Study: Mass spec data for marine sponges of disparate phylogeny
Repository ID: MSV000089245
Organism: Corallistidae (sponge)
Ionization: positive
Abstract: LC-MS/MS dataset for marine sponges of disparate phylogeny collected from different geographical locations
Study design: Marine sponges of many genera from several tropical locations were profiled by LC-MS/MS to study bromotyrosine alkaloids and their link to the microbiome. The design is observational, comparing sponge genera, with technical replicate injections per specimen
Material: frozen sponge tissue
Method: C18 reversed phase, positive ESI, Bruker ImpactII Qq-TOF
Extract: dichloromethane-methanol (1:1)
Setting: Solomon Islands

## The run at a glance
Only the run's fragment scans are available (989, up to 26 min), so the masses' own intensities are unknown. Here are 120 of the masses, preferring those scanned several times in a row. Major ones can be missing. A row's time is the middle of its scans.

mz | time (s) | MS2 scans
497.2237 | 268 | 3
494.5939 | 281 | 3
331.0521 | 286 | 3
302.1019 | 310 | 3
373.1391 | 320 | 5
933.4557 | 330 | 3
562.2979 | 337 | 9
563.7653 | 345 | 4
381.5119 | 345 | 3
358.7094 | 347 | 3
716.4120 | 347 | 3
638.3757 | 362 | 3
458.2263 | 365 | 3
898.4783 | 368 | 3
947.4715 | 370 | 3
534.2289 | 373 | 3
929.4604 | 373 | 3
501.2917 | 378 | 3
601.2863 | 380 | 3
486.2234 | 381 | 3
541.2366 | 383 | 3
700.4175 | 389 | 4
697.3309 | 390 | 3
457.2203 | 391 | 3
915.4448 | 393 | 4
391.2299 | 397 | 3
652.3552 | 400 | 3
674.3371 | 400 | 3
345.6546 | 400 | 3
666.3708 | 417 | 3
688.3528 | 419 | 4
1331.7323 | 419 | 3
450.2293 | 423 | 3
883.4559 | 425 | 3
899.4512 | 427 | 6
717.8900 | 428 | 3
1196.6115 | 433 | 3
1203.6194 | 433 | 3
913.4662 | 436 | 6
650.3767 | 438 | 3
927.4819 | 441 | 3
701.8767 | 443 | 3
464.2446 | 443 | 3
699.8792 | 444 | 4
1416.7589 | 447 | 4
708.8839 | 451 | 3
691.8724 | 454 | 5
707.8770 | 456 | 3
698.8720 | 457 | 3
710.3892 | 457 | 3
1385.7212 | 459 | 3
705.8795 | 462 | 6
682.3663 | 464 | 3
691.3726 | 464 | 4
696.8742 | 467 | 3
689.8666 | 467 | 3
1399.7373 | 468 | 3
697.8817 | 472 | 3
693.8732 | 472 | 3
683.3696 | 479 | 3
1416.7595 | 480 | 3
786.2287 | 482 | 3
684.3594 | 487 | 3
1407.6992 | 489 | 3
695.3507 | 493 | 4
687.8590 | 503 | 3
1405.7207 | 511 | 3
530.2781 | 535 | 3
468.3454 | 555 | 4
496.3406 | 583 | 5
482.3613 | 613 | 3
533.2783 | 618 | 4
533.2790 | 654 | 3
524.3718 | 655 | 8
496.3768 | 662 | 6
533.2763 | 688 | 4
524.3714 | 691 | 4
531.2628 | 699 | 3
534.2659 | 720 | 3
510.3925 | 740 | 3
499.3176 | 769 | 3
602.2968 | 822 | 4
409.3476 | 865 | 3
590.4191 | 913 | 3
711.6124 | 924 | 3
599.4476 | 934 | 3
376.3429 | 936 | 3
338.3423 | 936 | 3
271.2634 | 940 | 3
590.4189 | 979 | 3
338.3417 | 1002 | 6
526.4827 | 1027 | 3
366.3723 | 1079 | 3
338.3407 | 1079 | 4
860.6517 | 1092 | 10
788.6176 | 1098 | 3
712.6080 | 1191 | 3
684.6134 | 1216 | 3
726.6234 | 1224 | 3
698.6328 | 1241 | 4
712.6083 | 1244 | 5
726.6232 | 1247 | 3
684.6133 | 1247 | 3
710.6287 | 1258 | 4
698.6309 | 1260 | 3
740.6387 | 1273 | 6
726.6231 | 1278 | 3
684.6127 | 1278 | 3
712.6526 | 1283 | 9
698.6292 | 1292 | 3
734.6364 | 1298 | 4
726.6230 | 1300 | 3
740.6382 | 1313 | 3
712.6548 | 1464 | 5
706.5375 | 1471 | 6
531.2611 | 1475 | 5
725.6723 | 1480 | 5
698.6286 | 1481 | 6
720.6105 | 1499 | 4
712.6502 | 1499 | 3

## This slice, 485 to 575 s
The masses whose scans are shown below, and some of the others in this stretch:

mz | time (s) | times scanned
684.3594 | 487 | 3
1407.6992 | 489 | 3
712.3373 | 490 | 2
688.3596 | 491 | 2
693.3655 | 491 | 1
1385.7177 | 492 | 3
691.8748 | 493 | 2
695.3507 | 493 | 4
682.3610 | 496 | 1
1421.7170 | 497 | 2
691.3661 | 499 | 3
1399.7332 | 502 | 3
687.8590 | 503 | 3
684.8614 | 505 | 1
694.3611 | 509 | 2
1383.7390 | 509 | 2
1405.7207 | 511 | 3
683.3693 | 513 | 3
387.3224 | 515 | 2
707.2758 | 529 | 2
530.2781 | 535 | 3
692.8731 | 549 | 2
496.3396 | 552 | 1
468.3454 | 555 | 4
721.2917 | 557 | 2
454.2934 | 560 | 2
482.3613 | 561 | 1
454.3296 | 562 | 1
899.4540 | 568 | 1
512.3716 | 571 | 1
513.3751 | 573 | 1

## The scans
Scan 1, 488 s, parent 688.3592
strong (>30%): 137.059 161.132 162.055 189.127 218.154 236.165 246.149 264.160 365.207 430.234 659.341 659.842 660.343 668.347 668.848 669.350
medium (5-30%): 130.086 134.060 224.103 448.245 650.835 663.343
By mass alone: 161.132 C12H17+. No formula scored well. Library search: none.

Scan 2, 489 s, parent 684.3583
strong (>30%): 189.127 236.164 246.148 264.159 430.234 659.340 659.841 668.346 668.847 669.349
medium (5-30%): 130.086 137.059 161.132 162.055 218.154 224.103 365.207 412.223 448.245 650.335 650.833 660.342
By mass alone: 161.132 C12H17+. No formula scored well. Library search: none.

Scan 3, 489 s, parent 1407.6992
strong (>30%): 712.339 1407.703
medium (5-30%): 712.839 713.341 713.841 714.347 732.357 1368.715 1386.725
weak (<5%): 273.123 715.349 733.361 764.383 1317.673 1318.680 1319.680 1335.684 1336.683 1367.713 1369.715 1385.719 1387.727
Best ion formula, uncertain: C65H100N12NaO21+. This ion alone may not settle the call.

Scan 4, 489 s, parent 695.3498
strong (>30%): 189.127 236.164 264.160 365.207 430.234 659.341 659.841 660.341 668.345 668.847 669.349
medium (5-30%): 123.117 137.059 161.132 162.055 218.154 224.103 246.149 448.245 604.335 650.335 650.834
By mass alone: 161.132 C12H17+, 123.117 C9H15+. No formula scored well. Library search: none.

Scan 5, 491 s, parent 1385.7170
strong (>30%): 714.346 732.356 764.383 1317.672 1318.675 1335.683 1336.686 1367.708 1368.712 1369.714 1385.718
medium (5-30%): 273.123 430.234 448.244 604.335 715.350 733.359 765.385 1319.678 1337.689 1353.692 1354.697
Precursor loses H2O to 1367.708, CH4O to 1353.692. Tentatively CC=C(NC(=O)C(NC(=O)CNC(=O)C(C)(O)C(O)C=CC(C)=CC(C)CC)C(C)O)C(=O)NC(C(=O)NC1C(=O)NC(COC)C(=O)NCC(=O)NC(C)C(=O)NC(C(C)O)C(=O)NC(C(OC)c2ccc(O)cc2)C(=O)N2CCCCC2C(=O)OC1C(C)C)C(C)C(C)C(N)=O or a related isomer (C65H100N12O21, [M+H]+). Class: Peptidomimetics.

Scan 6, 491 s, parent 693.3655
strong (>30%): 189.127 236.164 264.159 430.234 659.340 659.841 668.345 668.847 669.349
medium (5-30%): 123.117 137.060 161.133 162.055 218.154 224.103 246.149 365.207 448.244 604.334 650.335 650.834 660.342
By mass alone: 161.133 C12H17+, 123.117 C9H15+. No formula scored well. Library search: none.

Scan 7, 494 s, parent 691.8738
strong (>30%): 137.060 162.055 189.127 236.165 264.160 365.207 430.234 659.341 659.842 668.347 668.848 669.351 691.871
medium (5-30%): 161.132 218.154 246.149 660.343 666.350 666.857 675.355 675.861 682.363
By mass alone: 161.132 C12H17+. No formula scored well. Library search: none.

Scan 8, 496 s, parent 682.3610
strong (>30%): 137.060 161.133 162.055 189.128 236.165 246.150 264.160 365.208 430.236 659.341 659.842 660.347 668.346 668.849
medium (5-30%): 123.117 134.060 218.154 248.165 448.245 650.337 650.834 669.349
Precursor loses CH4O to 650.337. By mass alone: 161.133 C12H17+, 123.117 C9H15+. No formula scored well. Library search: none.

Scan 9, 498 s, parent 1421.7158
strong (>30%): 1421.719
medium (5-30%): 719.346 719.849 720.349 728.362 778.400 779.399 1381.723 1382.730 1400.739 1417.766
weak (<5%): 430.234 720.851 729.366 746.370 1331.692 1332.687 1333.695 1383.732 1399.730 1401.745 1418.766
Ion formula C66H102N12NaO21+; adduct and structure open. This ion alone may not settle the call.

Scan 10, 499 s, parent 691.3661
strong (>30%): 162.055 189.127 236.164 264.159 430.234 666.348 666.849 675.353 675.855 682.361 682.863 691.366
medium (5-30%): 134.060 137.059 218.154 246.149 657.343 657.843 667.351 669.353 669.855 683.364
No formula scored well. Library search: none.

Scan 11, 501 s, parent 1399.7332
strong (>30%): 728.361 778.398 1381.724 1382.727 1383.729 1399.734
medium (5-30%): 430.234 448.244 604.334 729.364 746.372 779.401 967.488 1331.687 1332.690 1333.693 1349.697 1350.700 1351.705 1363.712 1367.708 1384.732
Level 2: papuamide C | C66H102N12O21 | [M+H]+ | CC=C(NC(=O)C(NC(=O)CNC(=O)C(C)(O)C(O)C=CC(C)=CC(C)CC)C(C)O)C(=O)NC(C(=O)NC1C(=O)NC(COC)C(=O)NCC(=O)NC(C)C(=O)N(C)C(C(C)O)C(=O)NC(C(OC)c2ccc(O)cc2)C(=O)N2CCCCC2C(=O)OC1C(C)C)C(C)C(C)C(N)=O

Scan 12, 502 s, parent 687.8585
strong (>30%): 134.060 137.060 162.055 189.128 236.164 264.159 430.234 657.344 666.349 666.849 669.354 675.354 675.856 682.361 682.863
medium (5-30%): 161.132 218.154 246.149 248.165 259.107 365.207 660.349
By mass alone: 161.132 C12H17+. No formula scored well. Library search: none.

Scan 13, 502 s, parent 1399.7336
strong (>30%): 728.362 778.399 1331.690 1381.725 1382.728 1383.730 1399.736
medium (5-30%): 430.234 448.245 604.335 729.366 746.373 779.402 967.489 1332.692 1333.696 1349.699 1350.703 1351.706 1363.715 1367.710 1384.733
C66H102N12O21, seen as [M+H]+. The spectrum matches papuamide C, CC=C(NC(=O)C(NC(=O)CNC(=O)C(C)(O)C(O)C=CC(C)=CC(C)CC)C(C)O)C(=O)NC(C(=O)NC1C(=O)NC(COC)C(=O)NCC(=O)NC(C)C(=O)N(C)C(C(C)O)C(=O)NC(C(OC)c2ccc(O)cc2)C(=O)N2CCCCC2C(=O)OC1C(C)C)C(C)C(C)C(N)=O (MSI level 2).

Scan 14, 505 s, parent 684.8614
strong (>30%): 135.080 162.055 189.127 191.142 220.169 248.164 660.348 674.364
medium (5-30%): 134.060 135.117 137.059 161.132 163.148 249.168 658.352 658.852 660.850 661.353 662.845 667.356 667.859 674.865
By mass alone: 163.148 C12H19+, 161.132 C12H17+, 135.117 C10H15+. No formula scored well. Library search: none.

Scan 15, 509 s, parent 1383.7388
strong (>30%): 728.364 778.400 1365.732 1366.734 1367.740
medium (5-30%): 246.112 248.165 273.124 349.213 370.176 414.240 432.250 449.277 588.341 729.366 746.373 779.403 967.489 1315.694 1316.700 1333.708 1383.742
Ion formula C66H103N12O20+; adduct and structure open. Class: Peptidomimetics.

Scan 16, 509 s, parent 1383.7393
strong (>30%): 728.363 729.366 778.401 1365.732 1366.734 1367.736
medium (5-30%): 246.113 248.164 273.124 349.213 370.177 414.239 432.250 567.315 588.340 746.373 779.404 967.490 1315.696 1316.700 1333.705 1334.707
Precursor loses H2O to 1365.732. Likely CC=C(NC(=O)C(NC(=O)CNC(=O)C(C)C(O)C=CC(C)=CC(C)CC)C(C)O)C(=O)NC(C(=O)NC1C(=O)NC(COC)C(=O)NCC(=O)NC(C)C(=O)N(C)C(C(C)O)C(=O)NC(C(OC)c2ccc(O)cc2)C(=O)N2CCCCC2C(=O)OC1C(C)C)C(C)C(C)C(N)=O or a close isomer (C66H102N12O20, [M+H]+). Class: Peptidomimetics.

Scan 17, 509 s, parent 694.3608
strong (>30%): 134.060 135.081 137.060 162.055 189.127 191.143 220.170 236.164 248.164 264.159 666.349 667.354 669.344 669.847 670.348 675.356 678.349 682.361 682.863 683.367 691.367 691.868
No formula scored well. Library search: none.

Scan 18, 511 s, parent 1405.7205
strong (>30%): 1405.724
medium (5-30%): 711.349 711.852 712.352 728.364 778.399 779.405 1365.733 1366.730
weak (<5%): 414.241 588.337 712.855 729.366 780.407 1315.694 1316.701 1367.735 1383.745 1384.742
Appears at about the same time as scan 16, and the two masses fit one molecule, C66H102N12O20, as [M+H]+ there and [M+Na]+ here. So this ion is probably C66H102N12NaO20+.

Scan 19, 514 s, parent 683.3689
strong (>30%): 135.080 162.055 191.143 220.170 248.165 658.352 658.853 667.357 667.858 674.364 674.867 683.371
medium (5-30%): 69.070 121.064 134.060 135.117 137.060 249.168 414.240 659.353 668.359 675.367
By mass alone: 135.117 C10H15+, 69.070 C5H9+. No formula scored well. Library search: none.

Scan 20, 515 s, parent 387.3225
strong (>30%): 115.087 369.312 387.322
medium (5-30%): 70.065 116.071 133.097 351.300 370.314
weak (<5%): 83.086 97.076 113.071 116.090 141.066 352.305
Precursor loses H2O to 369.312, 2 H2O to 351.300. Assigned product ions: 369.312 C21H41N2O3+, 115.087 C5H11N2O+, 70.065 C4H8N+. Tentatively 3-hydroxyhexadecanoyl ornithine, CCCCCCCCCCCCCC(O)CC(=O)NC(CCCN)C(=O)O or a related isomer (C21H42N2O4, [M+H]+).

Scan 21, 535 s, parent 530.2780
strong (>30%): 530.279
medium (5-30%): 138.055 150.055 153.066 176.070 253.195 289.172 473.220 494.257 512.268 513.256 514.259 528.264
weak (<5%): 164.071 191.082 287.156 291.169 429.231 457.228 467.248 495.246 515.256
Precursor loses H2O to 512.268, 2 H2O to 494.257. No formula scored well. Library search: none.

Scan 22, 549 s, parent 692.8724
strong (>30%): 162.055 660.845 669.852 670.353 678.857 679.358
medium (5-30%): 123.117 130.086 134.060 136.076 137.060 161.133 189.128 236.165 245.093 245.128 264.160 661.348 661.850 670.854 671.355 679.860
Precursor loses CH4O to 660.845. By mass alone: 161.133 C12H17+, 123.117 C9H15+. No formula scored well. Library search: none.

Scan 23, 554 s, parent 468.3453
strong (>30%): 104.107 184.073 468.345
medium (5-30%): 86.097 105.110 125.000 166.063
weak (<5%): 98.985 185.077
Peaks explained: 184.073 C5H15NO4P+, 166.063 C5H13NO3P+, 125.000 C2H6O4P+, 104.107 C5H14NO+, 86.097 C5H12N+. Probably LPC O-15:0, C23H50NO6P, as [M+H]+.

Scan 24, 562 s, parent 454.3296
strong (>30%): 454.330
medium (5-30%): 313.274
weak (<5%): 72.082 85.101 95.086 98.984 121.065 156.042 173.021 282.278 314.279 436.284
C22H49NO6P+; most likely C22H48NO6P as [M+H]+. No structure assigned. Class: Glycerophospholipids. A better scan would help confirm this.
Possible structures for C22H48NO6P [M+H]+ (probability): 0.17 CCCCCCCCCCCCCCCCOCC(O)COP(=O)(O)OCCNC; 0.83 none of these

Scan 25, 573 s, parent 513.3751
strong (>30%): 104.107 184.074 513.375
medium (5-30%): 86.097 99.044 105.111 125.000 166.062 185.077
Ion formula C25H55NO7P+; adduct and structure open. Class: Glycerophospholipids. The selected precursor is its M+1 isotope peak.

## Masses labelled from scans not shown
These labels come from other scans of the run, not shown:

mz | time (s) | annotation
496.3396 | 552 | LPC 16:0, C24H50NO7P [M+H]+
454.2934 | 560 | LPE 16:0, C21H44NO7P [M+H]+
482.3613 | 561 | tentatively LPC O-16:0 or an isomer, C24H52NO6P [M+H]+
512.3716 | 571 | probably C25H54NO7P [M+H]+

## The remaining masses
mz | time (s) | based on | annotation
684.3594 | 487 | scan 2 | unknown
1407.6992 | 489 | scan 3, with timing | probably [M+Na]+ of the molecule that gives 1385.7177 (C65H100N12O21)
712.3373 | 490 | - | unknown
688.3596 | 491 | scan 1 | unknown
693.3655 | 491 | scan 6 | unknown
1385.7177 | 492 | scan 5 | tentatively CC=C(NC(=O)C(NC(=O)CNC(=O)C(C)(O)C(O)C=CC(C)=CC(C)CC)C(C)O)C(=O)NC(C(=O)NC1C(=O)NC(COC)C(=O)NCC(=O)NC(C)C(=O)NC(C(C)O)C(=O)NC(C(OC)c2ccc(O)cc2)C(=O)N2CCCCC2C(=O)OC1C(C)C)C(C)C(C)C(N)=O or an isomer, C65H100N12O21 [M+H]+
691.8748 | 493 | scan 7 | unknown
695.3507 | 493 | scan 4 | unknown
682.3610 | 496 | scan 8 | unknown
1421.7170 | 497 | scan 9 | probably C66H102N12NaO21+
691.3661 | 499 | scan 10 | unknown
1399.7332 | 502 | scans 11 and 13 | putatively papuamide C, C66H102N12O21 [M+H]+
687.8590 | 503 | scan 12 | unknown
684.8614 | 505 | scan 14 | unknown
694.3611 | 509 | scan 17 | unknown
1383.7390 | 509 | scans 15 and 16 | likely CC=C(NC(=O)C(NC(=O)CNC(=O)C(C)C(O)C=CC(C)=CC(C)CC)C(C)O)C(=O)NC(C(=O)NC1C(=O)NC(COC)C(=O)NCC(=O)NC(C)C(=O)N(C)C(C(C)O)C(=O)NC(C(OC)c2ccc(O)cc2)C(=O)N2CCCCC2C(=O)OC1C(C)C)C(C)C(C)C(N)=O or an isomer, C66H102N12O20 [M+H]+
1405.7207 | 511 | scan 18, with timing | probably [M+Na]+ of the molecule that gives 1383.7390 (C66H102N12O20)
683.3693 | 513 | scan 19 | unknown
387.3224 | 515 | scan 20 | tentatively 3-hydroxyhexadecanoyl ornithine or an isomer, C21H42N2O4 [M+H]+
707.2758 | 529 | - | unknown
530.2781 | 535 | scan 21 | unknown
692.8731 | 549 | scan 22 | unknown
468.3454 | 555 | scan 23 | likely LPC O-15:0, C23H50NO6P [M+H]+
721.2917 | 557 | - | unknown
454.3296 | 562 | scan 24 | probably C22H48NO6P [M+H]+
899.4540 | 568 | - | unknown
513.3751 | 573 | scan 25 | perhaps an isotope peak of C25H55NO7P+

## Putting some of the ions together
- At 492 s, 2 masses probably come from one molecule, tentatively CC=C(NC(=O)C(NC(=O)CNC(=O)C(C)(O)C(O)C=CC(C)=CC(C)CC)C(C)O)C(=O)NC(C(=O)NC1C(=O)NC(COC)C(=O)NCC(=O)NC(C)C(=O)NC(C(C)O)C(=O)NC(C(OC)c2ccc(O)cc2)C(=O)N2CCCCC2C(=O)OC1C(C)C)C(C)C(C)C(N)=O or an isomer (C65H100N12O21): 1385.7177 [M+H]+ and 1407.6992 [M+Na]+.
- At 509 s, 2 masses probably come from one molecule, likely CC=C(NC(=O)C(NC(=O)CNC(=O)C(C)C(O)C=CC(C)=CC(C)CC)C(C)O)C(=O)NC(C(=O)NC1C(=O)NC(COC)C(=O)NCC(=O)NC(C)C(=O)N(C)C(C(C)O)C(=O)NC(C(OC)c2ccc(O)cc2)C(=O)N2CCCCC2C(=O)OC1C(C)C)C(C)C(C)C(N)=O or an isomer (C66H102N12O20): 1383.7390 [M+H]+ and 1405.7207 [M+Na]+.